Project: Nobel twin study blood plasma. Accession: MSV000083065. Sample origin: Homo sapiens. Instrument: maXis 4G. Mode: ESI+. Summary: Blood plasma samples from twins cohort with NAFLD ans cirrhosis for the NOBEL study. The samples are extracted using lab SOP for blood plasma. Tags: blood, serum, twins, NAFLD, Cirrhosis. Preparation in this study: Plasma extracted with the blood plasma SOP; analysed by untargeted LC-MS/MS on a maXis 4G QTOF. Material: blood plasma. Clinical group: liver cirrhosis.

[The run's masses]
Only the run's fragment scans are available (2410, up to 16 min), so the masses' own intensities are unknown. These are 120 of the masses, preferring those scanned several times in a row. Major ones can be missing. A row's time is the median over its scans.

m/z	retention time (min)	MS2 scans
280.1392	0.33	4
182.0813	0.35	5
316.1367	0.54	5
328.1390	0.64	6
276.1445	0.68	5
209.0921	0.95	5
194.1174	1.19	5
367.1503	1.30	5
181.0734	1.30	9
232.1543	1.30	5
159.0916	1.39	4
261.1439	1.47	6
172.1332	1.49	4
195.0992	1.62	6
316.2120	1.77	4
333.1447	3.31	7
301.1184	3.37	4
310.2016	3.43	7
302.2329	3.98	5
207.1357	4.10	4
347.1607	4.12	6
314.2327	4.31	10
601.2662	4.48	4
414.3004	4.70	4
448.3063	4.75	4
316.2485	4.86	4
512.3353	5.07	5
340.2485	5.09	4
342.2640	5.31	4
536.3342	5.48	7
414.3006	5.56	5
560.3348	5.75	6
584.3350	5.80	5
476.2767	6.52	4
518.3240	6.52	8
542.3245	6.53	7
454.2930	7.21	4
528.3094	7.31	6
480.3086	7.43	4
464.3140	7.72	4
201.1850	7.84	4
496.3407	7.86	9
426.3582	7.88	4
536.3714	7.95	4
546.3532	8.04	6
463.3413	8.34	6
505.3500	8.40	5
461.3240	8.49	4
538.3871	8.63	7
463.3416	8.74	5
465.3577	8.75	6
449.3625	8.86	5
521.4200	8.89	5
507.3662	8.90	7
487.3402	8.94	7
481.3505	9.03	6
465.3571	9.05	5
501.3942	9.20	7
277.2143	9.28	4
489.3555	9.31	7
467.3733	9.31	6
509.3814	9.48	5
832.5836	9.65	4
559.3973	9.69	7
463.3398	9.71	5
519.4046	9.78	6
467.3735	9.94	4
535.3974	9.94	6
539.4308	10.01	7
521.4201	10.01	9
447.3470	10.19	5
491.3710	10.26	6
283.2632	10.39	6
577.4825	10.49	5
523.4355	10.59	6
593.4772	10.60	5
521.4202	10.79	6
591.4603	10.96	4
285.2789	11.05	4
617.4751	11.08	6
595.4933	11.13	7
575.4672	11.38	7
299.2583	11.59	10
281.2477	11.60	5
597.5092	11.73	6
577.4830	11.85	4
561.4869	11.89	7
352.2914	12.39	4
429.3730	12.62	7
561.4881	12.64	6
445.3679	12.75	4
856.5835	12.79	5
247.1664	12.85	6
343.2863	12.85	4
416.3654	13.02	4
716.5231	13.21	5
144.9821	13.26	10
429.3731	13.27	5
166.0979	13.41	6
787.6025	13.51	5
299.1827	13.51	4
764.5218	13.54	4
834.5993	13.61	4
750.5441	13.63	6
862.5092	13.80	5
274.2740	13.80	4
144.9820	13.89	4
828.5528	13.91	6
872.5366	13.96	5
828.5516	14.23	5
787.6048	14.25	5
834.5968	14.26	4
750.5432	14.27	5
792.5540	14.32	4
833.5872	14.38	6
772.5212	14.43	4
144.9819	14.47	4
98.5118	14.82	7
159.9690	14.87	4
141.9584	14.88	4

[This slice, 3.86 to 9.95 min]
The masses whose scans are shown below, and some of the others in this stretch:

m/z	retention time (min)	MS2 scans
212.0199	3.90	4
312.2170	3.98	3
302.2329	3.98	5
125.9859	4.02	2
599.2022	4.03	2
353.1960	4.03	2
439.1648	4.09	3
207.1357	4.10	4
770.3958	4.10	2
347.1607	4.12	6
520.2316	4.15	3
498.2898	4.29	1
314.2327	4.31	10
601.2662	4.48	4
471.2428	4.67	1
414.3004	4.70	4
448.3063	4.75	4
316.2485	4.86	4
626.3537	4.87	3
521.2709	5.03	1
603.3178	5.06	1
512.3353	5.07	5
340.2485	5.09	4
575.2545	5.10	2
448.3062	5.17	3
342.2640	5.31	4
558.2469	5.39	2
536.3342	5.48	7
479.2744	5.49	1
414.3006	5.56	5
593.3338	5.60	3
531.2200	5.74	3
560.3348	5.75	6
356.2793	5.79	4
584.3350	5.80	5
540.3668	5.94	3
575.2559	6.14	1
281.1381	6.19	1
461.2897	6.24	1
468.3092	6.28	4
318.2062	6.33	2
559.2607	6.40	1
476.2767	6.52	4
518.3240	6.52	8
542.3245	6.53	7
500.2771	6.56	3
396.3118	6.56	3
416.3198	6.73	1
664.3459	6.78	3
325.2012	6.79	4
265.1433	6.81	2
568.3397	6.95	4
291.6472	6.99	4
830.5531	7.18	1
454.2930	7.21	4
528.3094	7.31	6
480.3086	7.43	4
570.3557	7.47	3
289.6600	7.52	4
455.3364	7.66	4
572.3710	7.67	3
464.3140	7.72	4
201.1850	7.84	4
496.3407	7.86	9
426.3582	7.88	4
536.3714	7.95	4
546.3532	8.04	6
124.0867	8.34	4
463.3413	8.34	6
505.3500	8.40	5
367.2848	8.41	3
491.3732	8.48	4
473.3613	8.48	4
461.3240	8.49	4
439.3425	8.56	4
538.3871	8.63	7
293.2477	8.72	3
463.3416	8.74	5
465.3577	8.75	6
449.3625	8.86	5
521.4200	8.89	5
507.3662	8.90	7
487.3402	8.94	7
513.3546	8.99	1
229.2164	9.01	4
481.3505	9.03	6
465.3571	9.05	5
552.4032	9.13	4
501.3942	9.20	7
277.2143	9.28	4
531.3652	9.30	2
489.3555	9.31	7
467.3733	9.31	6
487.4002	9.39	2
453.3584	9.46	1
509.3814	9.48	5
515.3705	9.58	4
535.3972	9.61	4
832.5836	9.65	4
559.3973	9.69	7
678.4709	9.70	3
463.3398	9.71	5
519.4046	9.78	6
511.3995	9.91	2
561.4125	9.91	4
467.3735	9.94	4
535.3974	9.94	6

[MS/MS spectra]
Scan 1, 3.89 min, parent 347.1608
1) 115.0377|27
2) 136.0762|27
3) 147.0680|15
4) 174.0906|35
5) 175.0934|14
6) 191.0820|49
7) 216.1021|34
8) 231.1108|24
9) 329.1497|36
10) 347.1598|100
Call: Ion C18H23N2O5+, likely [M+H]+ of C18H22N2O5; structure open. Estimated probability 0.81.
Assigned peaks:
- m/z 136.0762 C8H10NO+
- m/z 147.0680 C9H9NO+•
- m/z 174.0906 C11H12NO+ (C7H11NO4 lost)
- m/z 191.0820 C10H11N2O2+ (C8H12O3 lost)
- m/z 216.1021 C13H14NO2+ (C5H9NO3 lost)
- m/z 329.1497 C18H21N2O4+ (H2O lost)
- m/z 347.1598 C18H23N2O5+ (precursor)

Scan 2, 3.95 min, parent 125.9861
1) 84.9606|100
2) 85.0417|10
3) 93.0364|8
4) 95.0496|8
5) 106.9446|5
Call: Reads as inorganic or metal-containing ion. A better scan would help confirm this. Estimated probability 0.66.

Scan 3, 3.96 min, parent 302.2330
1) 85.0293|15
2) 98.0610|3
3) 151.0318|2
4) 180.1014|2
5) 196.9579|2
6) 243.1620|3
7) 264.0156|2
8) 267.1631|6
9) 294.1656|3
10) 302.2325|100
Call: Ion formula C16H32NO4+; adduct and structure open. A better scan would help confirm this.

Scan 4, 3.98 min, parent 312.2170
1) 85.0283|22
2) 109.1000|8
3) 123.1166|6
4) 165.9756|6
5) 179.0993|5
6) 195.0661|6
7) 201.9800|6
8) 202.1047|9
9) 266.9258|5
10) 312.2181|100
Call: Ion formula C17H30NO4+; adduct and structure open.

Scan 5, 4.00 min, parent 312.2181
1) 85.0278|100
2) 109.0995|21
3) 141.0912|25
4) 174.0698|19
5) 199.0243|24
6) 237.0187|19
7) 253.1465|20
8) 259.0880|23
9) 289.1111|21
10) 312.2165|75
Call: Ion formula C17H30NO4+; adduct and structure open. A better scan would help confirm this. Some main peaks are unassigned, so the spectrum may be mixed.

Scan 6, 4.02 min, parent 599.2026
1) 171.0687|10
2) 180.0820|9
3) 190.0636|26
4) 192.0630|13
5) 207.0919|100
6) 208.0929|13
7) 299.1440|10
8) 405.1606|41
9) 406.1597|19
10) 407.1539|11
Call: [M+H]+ of C28H31ClN6O7, probably losartan n2-glucuronide, CCCCc1nc(Cl)c(CO)n1Cc1ccc(-c2ccccc2-c2nnn(C3OC(C(=O)O)C(O)C(O)C3O)n2)cc1. Estimated probability 0.71.
Candidates for C28H31ClN6O7 [M+H]+, with the chance of each:
- losartan n2-glucuronide, CCCCc1nc(Cl)c(CO)n1Cc1ccc(-c2ccccc2-c2nnn(C3OC(C(=O)O)C(O)C(O)C3O)n2)cc1 (0.71)
- something else (0.29)
Assigned peaks:
- m/z 171.0687 C8H12ClN2+
- m/z 190.0636 C8H13ClNO2+
- m/z 207.0919 C14H11N2+
- m/z 406.1597 C19H24N3O7+ (C9H8ClN3 lost)

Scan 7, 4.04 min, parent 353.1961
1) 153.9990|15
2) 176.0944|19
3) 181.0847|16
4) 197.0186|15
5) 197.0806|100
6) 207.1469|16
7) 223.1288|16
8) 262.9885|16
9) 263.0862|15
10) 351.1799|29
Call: Tentative composition C19H29O6+. A better scan would help confirm this. Some main peaks are unassigned, so the spectrum may be mixed.

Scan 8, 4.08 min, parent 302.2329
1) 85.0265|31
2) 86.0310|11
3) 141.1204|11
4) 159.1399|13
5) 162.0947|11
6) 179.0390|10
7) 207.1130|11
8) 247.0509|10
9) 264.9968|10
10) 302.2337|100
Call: Tentative composition C16H32NO4+.

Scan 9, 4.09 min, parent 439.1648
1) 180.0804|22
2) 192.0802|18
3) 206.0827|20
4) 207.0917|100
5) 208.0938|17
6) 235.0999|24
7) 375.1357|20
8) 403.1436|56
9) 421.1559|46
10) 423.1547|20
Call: Ion C22H24ClN6O2+, likely [M+H]+ of C22H23ClN6O2; structure open. Estimated probability 0.96. Class: Azoles.
Candidates for C22H23ClN6O2 [M+H]+, with the chance of each:
- CC(O)CCc1nc(Cl)c(CO)n1Cc1ccc(-c2ccccc2-c2nn[nH]n2)cc1 (0.19)
- CCCC(O)c1nc(Cl)c(CO)n1Cc1ccc(-c2ccccc2-c2nn[nH]n2)cc1 (0.15)
- something else (0.66)
Assigned peaks:
- m/z 180.0804 C13H10N+
- m/z 192.0802 C14H10N+
- m/z 206.0827 C14H10N2+•
- m/z 207.0917 C14H11N2+
- m/z 235.0999 C13H16ClN2+
- m/z 403.1436 C22H20ClN6+ (2 H2O lost)

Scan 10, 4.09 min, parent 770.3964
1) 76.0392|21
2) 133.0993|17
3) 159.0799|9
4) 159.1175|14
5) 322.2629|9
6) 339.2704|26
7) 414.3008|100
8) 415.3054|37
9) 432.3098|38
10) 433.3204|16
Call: Tentative composition C38H60NO15+. Estimated probability 0.90. Class: Steroids and steroid derivatives.
Assigned peaks:
- m/z 76.0392 C2H6NO2+
- m/z 159.0799 C11H11O+
- m/z 159.1175 C12H15+
- m/z 414.3008 C26H40NO3+
- m/z 432.3098 C26H42NO4+

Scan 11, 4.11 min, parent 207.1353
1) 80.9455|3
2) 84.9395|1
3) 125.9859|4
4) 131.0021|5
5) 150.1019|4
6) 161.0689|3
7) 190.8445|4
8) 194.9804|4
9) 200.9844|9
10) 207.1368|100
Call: Tentative composition C11H20NaO2+. This ion alone may not settle the call.

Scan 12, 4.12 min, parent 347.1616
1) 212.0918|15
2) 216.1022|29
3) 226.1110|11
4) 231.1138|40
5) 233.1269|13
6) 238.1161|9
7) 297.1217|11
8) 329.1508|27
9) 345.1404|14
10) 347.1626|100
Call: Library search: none. Formula: undetermined. Precursor loses H2O to 329.1508.

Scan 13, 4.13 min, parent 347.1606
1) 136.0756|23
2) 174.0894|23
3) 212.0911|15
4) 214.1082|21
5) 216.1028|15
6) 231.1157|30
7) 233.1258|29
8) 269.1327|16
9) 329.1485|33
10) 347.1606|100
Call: Tentative composition C18H23N2O5+.

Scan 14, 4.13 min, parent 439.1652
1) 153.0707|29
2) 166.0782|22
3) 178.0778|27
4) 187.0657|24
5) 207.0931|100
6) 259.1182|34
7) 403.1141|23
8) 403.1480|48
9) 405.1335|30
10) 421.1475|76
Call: Ion C22H24ClN6O2+, likely [M+H]+ of C22H23ClN6O2; structure open.

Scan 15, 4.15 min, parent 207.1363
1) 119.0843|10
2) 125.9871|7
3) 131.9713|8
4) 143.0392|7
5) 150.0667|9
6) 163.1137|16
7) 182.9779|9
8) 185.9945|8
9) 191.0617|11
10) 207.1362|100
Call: Tentative composition C11H20NaO2+. This ion alone may not settle the call.

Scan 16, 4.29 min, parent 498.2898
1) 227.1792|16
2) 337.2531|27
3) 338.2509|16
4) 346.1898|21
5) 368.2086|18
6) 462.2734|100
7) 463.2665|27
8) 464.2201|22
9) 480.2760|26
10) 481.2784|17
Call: Tentative composition C26H44NO6S+.

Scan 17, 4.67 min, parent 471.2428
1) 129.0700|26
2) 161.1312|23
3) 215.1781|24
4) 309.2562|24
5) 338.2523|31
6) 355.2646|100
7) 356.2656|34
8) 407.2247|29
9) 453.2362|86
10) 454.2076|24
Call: Tentative composition C24H39O7S+. A better scan would help confirm this.

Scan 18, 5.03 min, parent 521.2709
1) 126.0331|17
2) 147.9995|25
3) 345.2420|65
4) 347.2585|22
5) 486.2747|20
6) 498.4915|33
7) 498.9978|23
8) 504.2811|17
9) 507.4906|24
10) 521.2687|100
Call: Tentative composition C26H42NaO9+. A better scan would help confirm this. Some main peaks are unassigned, so the spectrum may be mixed.

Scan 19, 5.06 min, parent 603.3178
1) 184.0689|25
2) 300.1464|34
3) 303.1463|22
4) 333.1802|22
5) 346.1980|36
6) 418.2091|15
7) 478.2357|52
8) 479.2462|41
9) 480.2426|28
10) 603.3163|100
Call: Tentative composition C34H43N4O6+. Estimated probability 0.57.
Assigned peaks:
- m/z 300.1464 C17H20N2O3+•
- m/z 303.1463 C17H21NO4+•
- m/z 333.1802 C18H25N2O4+
- m/z 346.1980 C15H28N3O6+
- m/z 418.2091 C22H30N2O6+•
- m/z 478.2357 C32H32NO3+
- m/z 479.2462 C32H33NO3+•
- m/z 603.3163 C34H43N4O6+ (precursor)

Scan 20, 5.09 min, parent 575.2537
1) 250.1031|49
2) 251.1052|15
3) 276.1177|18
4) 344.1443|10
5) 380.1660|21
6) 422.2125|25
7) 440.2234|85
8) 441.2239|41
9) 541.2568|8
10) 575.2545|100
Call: Ion C33H36FN2O6+, likely [M+H]+ of C33H35FN2O6; structure open. Estimated probability 0.75. Class: Pyrroles.
Assigned peaks:
- m/z 250.1031 C17H13FN+
- m/z 276.1177 C19H15FN+
- m/z 344.1443 C23H19FNO+
- m/z 380.1660 C23H23FNO3+ (C10H13NO3 lost)
- m/z 440.2234 C26H31FNO4+ (C7H5NO2 lost)
- m/z 575.2545 C33H36FN2O6+ (precursor)

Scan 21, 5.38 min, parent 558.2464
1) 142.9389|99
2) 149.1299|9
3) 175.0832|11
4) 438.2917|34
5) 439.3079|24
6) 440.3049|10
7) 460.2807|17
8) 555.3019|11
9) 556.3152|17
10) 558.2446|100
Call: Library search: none. Formula: undetermined.

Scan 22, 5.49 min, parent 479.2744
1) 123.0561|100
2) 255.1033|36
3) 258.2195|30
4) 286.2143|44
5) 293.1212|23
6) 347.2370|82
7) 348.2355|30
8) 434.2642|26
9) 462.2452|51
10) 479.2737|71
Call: Tentative composition C25H39N2O7+. A better scan would help confirm this.

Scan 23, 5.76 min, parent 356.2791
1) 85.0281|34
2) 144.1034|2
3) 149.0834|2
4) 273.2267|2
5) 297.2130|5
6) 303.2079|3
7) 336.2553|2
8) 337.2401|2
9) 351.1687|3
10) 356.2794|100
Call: Ion formula C20H38NO4+; adduct and structure open. Estimated probability 0.95. Class: Fatty Acyls.
Assigned peaks:
- m/z 85.0281 C4H5O2+
- m/z 356.2794 C20H38NO4+ (precursor)

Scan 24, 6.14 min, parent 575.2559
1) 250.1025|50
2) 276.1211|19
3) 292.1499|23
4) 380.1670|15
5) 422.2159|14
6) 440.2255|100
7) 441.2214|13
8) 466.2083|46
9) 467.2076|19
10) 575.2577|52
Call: [M+H]+ of C33H35FN2O6: para-Hydroxyatorvastatin, CC(C)c1c(C(=O)Nc2ccc(O)cc2)c(-c2ccccc2)c(-c2ccc(F)cc2)n1CCC(O)CC(O)CC(=O)O, or an isomer much like it. Estimated probability 0.92. Class: Pyrroles.
Candidates for C33H35FN2O6 [M+H]+, with the chance of each:
- para-Hydroxyatorvastatin, CC(C)c1c(C(=O)Nc2ccc(O)cc2)c(-c2ccccc2)c(-c2ccc(F)cc2)n1CCC(O)CC(O)CC(=O)O (0.39)
- ortho-Hydroxyatorvastatin, CC(C)c1c(C(=O)Nc2ccccc2O)c(-c2ccccc2)c(-c2ccc(F)cc2)n1CCC(O)CC(O)CC(=O)O (0.12)
- something else (0.49)
Assigned peaks:
- m/z 250.1025 C17H13FN+
- m/z 292.1499 C20H19FN+
- m/z 380.1670 C26H21FN2+•
- m/z 422.2159 C29H27FN2+•
- m/z 441.2214 C30H30FO2+ (C3H6N2O4 lost)
- m/z 466.2083 C26H30N2O6+•
- m/z 467.2076 C30H29NO4+•
- m/z 575.2577 C33H36FN2O6+ (precursor)

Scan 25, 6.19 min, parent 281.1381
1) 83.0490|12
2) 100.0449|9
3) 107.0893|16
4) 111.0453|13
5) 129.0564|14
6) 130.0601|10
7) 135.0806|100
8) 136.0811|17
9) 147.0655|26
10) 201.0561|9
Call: Ion formula C15H21O5+; adduct and structure open. Estimated probability 0.93.
Assigned peaks:
- m/z 83.0490 C5H7O+ (C10H14O4 lost)
- m/z 135.0806 C9H11O+ (C6H10O4 lost)
- m/z 147.0655 C6H11O4+ (C9H10O lost)

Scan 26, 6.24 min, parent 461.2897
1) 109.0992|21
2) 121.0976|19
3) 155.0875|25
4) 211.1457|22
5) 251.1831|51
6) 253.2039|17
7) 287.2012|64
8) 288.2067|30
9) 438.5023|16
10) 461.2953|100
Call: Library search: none. Formula: undetermined. Small ions: 121.0976 C4H13N2O2+.

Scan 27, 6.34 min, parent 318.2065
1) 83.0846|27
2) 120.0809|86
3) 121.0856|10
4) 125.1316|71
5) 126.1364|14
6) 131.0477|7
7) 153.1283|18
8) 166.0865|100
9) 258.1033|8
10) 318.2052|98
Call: Ion formula C19H28NO3+; adduct and structure open. Estimated probability 1.00. Class: Carboxylic acids and derivatives.
Assigned peaks:
- m/z 83.0846 C6H11+
- m/z 120.0809 C8H10N+ (C11H18O3 lost)
- m/z 125.1316 C9H17+ (C10H11NO3 lost)
- m/z 166.0865 C9H12NO2+ (C10H16O lost)
- m/z 318.2052 C19H28NO3+ (precursor)

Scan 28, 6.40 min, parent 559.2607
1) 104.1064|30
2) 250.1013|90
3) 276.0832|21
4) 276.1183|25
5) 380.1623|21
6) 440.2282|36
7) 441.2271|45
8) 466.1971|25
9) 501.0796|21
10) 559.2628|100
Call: Ion C33H36FN2O5+, likely [M+H]+ of C33H35FN2O5; structure open.

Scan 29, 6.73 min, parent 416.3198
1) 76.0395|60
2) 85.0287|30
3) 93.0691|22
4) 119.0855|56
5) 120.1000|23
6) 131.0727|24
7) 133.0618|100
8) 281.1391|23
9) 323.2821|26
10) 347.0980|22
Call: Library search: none. Formula: undetermined. Small ions: 119.0855 C9H11+, 85.0287 C4H5O2+, 76.0395 C2H6NO2+.

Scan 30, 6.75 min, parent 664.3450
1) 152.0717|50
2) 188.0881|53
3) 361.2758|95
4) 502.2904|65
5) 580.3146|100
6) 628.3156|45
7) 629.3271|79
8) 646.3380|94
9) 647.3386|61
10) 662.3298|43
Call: Tentative composition C31H55NO12P+. A better scan would help confirm this.

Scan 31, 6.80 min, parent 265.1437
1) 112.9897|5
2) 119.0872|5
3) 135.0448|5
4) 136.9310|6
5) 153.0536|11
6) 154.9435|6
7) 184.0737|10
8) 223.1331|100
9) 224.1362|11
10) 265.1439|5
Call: Ion formula C15H21O4+; adduct and structure open. Estimated probability 0.93.
Assigned peaks:
- m/z 135.0448 C8H7O2+ (C7H14O2 lost)
- m/z 153.0536 C8H9O3+ (C7H12O lost)
- m/z 223.1331 C13H19O3+ (C2H2O lost)
- m/z 265.1439 C15H21O4+ (precursor)

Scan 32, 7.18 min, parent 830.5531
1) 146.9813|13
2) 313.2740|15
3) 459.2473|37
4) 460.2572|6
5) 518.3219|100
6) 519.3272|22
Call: Tentative composition C42H82NNaO11P+. Estimated probability 0.59.
Assigned peaks:
- m/z 146.9813 C2H5NaO4P+
- m/z 313.2740 C19H37O3+
- m/z 459.2473 C21H41NaO7P+

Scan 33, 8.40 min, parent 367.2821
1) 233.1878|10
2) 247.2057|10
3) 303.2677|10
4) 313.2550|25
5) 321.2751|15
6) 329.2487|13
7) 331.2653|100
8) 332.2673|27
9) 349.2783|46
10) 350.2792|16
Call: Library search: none. Formula: undetermined. Precursor loses CH2O2 to 321.2751.

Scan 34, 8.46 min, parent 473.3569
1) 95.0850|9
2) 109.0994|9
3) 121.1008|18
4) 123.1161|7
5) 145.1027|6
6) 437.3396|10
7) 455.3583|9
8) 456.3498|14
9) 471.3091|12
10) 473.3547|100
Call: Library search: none. Formula: undetermined. Small ions: 121.1008 C9H13+, 95.0850 C7H11+.

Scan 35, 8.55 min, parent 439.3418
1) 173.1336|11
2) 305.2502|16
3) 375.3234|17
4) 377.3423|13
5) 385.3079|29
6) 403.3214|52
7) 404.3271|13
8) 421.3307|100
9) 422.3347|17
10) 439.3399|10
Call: Ion formula C26H47O5+; adduct and structure open. Estimated probability 0.92.
Assigned peaks:
- m/z 377.3423 C25H45O2+ (CH2O3 lost)
- m/z 403.3214 C26H43O3+ (2 H2O lost)
- m/z 421.3307 C26H45O4+ (H2O lost)
- m/z 439.3399 C26H47O5+ (precursor)

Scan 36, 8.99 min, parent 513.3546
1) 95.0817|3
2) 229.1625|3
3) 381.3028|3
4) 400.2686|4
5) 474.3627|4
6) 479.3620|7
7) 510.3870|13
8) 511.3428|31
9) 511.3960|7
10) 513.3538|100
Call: Ion formula C30H50NaO5+; adduct and structure open. This ion alone may not settle the call.

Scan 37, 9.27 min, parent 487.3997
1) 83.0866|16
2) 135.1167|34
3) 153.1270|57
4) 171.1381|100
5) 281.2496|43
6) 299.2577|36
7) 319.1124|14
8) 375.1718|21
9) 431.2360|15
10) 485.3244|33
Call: Ion C28H55O6+, likely [M+H]+ of C28H54O6; structure open. Estimated probability 0.90. Class: Fatty Acyls.
Assigned peaks:
- m/z 135.1167 C10H15+
- m/z 153.1270 C10H17O+
- m/z 171.1381 C10H19O2+
- m/z 299.2577 C18H35O3+ (C10H20O3 lost)

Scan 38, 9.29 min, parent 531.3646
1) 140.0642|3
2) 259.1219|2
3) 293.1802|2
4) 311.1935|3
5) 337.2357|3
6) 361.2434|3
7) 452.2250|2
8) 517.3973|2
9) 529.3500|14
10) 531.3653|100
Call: Tentative composition C30H52NaO6+. A better scan would help confirm this.

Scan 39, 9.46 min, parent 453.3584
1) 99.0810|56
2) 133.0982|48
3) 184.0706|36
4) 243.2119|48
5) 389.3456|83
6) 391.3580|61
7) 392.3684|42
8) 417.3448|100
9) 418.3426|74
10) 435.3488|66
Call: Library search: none. Formula: undetermined.

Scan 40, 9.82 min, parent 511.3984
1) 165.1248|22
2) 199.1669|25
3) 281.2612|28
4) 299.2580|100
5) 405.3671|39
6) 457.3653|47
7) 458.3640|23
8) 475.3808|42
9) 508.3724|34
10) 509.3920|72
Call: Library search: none. Formula: undetermined. Precursor loses 3 H2O to 457.3653.

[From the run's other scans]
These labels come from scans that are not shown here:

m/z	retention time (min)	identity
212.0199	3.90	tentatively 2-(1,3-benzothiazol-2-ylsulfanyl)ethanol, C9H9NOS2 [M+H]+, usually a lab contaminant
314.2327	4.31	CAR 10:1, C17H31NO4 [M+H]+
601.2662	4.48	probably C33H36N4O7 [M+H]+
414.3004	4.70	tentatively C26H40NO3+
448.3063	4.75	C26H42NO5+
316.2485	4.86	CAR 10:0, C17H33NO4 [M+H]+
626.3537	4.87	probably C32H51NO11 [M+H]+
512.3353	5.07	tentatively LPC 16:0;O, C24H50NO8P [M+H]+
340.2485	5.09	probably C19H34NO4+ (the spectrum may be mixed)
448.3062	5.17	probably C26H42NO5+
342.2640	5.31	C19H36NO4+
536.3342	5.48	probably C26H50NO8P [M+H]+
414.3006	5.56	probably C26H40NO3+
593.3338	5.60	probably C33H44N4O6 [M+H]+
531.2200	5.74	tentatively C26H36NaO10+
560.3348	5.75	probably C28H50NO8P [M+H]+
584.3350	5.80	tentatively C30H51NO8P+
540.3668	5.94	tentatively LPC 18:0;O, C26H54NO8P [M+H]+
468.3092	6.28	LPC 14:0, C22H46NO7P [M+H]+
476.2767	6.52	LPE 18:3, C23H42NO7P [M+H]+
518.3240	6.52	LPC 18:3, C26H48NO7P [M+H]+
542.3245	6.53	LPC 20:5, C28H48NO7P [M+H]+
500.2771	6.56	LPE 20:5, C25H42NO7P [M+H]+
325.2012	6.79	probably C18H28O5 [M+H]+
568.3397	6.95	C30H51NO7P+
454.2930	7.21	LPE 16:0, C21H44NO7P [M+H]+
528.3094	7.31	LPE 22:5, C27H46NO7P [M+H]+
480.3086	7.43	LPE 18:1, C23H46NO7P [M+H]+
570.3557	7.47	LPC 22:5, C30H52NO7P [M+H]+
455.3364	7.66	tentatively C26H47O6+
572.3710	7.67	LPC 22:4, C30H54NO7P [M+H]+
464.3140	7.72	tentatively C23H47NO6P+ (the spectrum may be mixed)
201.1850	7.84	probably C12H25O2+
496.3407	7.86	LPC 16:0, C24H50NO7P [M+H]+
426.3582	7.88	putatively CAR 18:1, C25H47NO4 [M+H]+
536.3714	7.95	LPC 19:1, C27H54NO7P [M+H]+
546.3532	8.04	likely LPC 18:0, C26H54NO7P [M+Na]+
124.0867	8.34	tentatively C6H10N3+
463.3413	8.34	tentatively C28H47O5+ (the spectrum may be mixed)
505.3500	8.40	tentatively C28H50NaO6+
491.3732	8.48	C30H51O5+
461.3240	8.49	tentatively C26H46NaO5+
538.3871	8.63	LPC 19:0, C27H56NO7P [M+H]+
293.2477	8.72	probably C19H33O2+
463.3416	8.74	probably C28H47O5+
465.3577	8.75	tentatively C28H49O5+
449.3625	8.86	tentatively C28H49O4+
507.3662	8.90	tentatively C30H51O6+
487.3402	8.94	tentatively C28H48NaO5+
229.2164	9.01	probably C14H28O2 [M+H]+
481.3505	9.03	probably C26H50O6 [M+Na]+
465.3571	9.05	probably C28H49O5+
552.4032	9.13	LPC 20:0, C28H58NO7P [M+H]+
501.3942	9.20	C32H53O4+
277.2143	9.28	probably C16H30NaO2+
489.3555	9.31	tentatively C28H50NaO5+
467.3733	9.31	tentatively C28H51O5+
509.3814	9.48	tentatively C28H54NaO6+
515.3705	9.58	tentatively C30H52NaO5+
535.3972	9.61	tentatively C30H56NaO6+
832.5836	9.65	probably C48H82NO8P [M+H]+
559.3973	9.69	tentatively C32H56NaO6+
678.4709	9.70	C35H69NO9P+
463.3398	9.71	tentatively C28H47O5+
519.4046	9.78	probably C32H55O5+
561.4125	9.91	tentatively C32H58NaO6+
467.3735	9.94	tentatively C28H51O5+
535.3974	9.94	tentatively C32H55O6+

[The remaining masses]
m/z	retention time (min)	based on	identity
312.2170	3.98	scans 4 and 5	probably C17H30NO4+
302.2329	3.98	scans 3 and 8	probably C16H32NO4+
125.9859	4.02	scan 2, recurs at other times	probably an inorganic or metal-containing ion (perhaps background, or a peak's tail)
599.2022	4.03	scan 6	likely losartan n2-glucuronide, C28H31ClN6O7 [M+H]+
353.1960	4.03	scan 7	tentatively C19H29O6+ (the spectrum may be mixed)
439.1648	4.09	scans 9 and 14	probably C22H23ClN6O2 [M+H]+
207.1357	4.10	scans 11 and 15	tentatively C11H20NaO2+
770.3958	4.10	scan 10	tentatively C38H60NO15+
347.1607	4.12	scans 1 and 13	probably C18H22N2O5 [M+H]+
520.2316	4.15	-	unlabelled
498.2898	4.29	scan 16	tentatively C26H44NO6S+
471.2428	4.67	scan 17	tentatively C24H39O7S+
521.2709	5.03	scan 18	tentatively C26H42NaO9+ (the spectrum may be mixed)
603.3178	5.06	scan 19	tentatively C34H43N4O6+
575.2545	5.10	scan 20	probably C33H35FN2O6 [M+H]+
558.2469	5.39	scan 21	unlabelled
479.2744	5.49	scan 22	tentatively C25H39N2O7+
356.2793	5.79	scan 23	C20H38NO4+
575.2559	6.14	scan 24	para-Hydroxyatorvastatin or an isomer, C33H35FN2O6 [M+H]+
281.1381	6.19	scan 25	C15H21O5+
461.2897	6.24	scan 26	unlabelled
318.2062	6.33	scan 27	C19H28NO3+
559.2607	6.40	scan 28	probably C33H35FN2O5 [M+H]+
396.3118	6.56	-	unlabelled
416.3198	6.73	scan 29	unlabelled
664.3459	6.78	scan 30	tentatively C31H55NO12P+
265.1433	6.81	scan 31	C15H21O4+
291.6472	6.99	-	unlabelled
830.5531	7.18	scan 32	tentatively C42H82NNaO11P+
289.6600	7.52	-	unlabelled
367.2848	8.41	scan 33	unlabelled
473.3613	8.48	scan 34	unlabelled
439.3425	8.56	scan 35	C26H47O5+
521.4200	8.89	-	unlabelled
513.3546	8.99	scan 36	probably C30H50NaO5+
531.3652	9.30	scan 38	tentatively C30H52NaO6+
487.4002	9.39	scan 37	probably C28H54O6 [M+H]+
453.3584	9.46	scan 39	unlabelled
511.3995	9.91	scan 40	unlabelled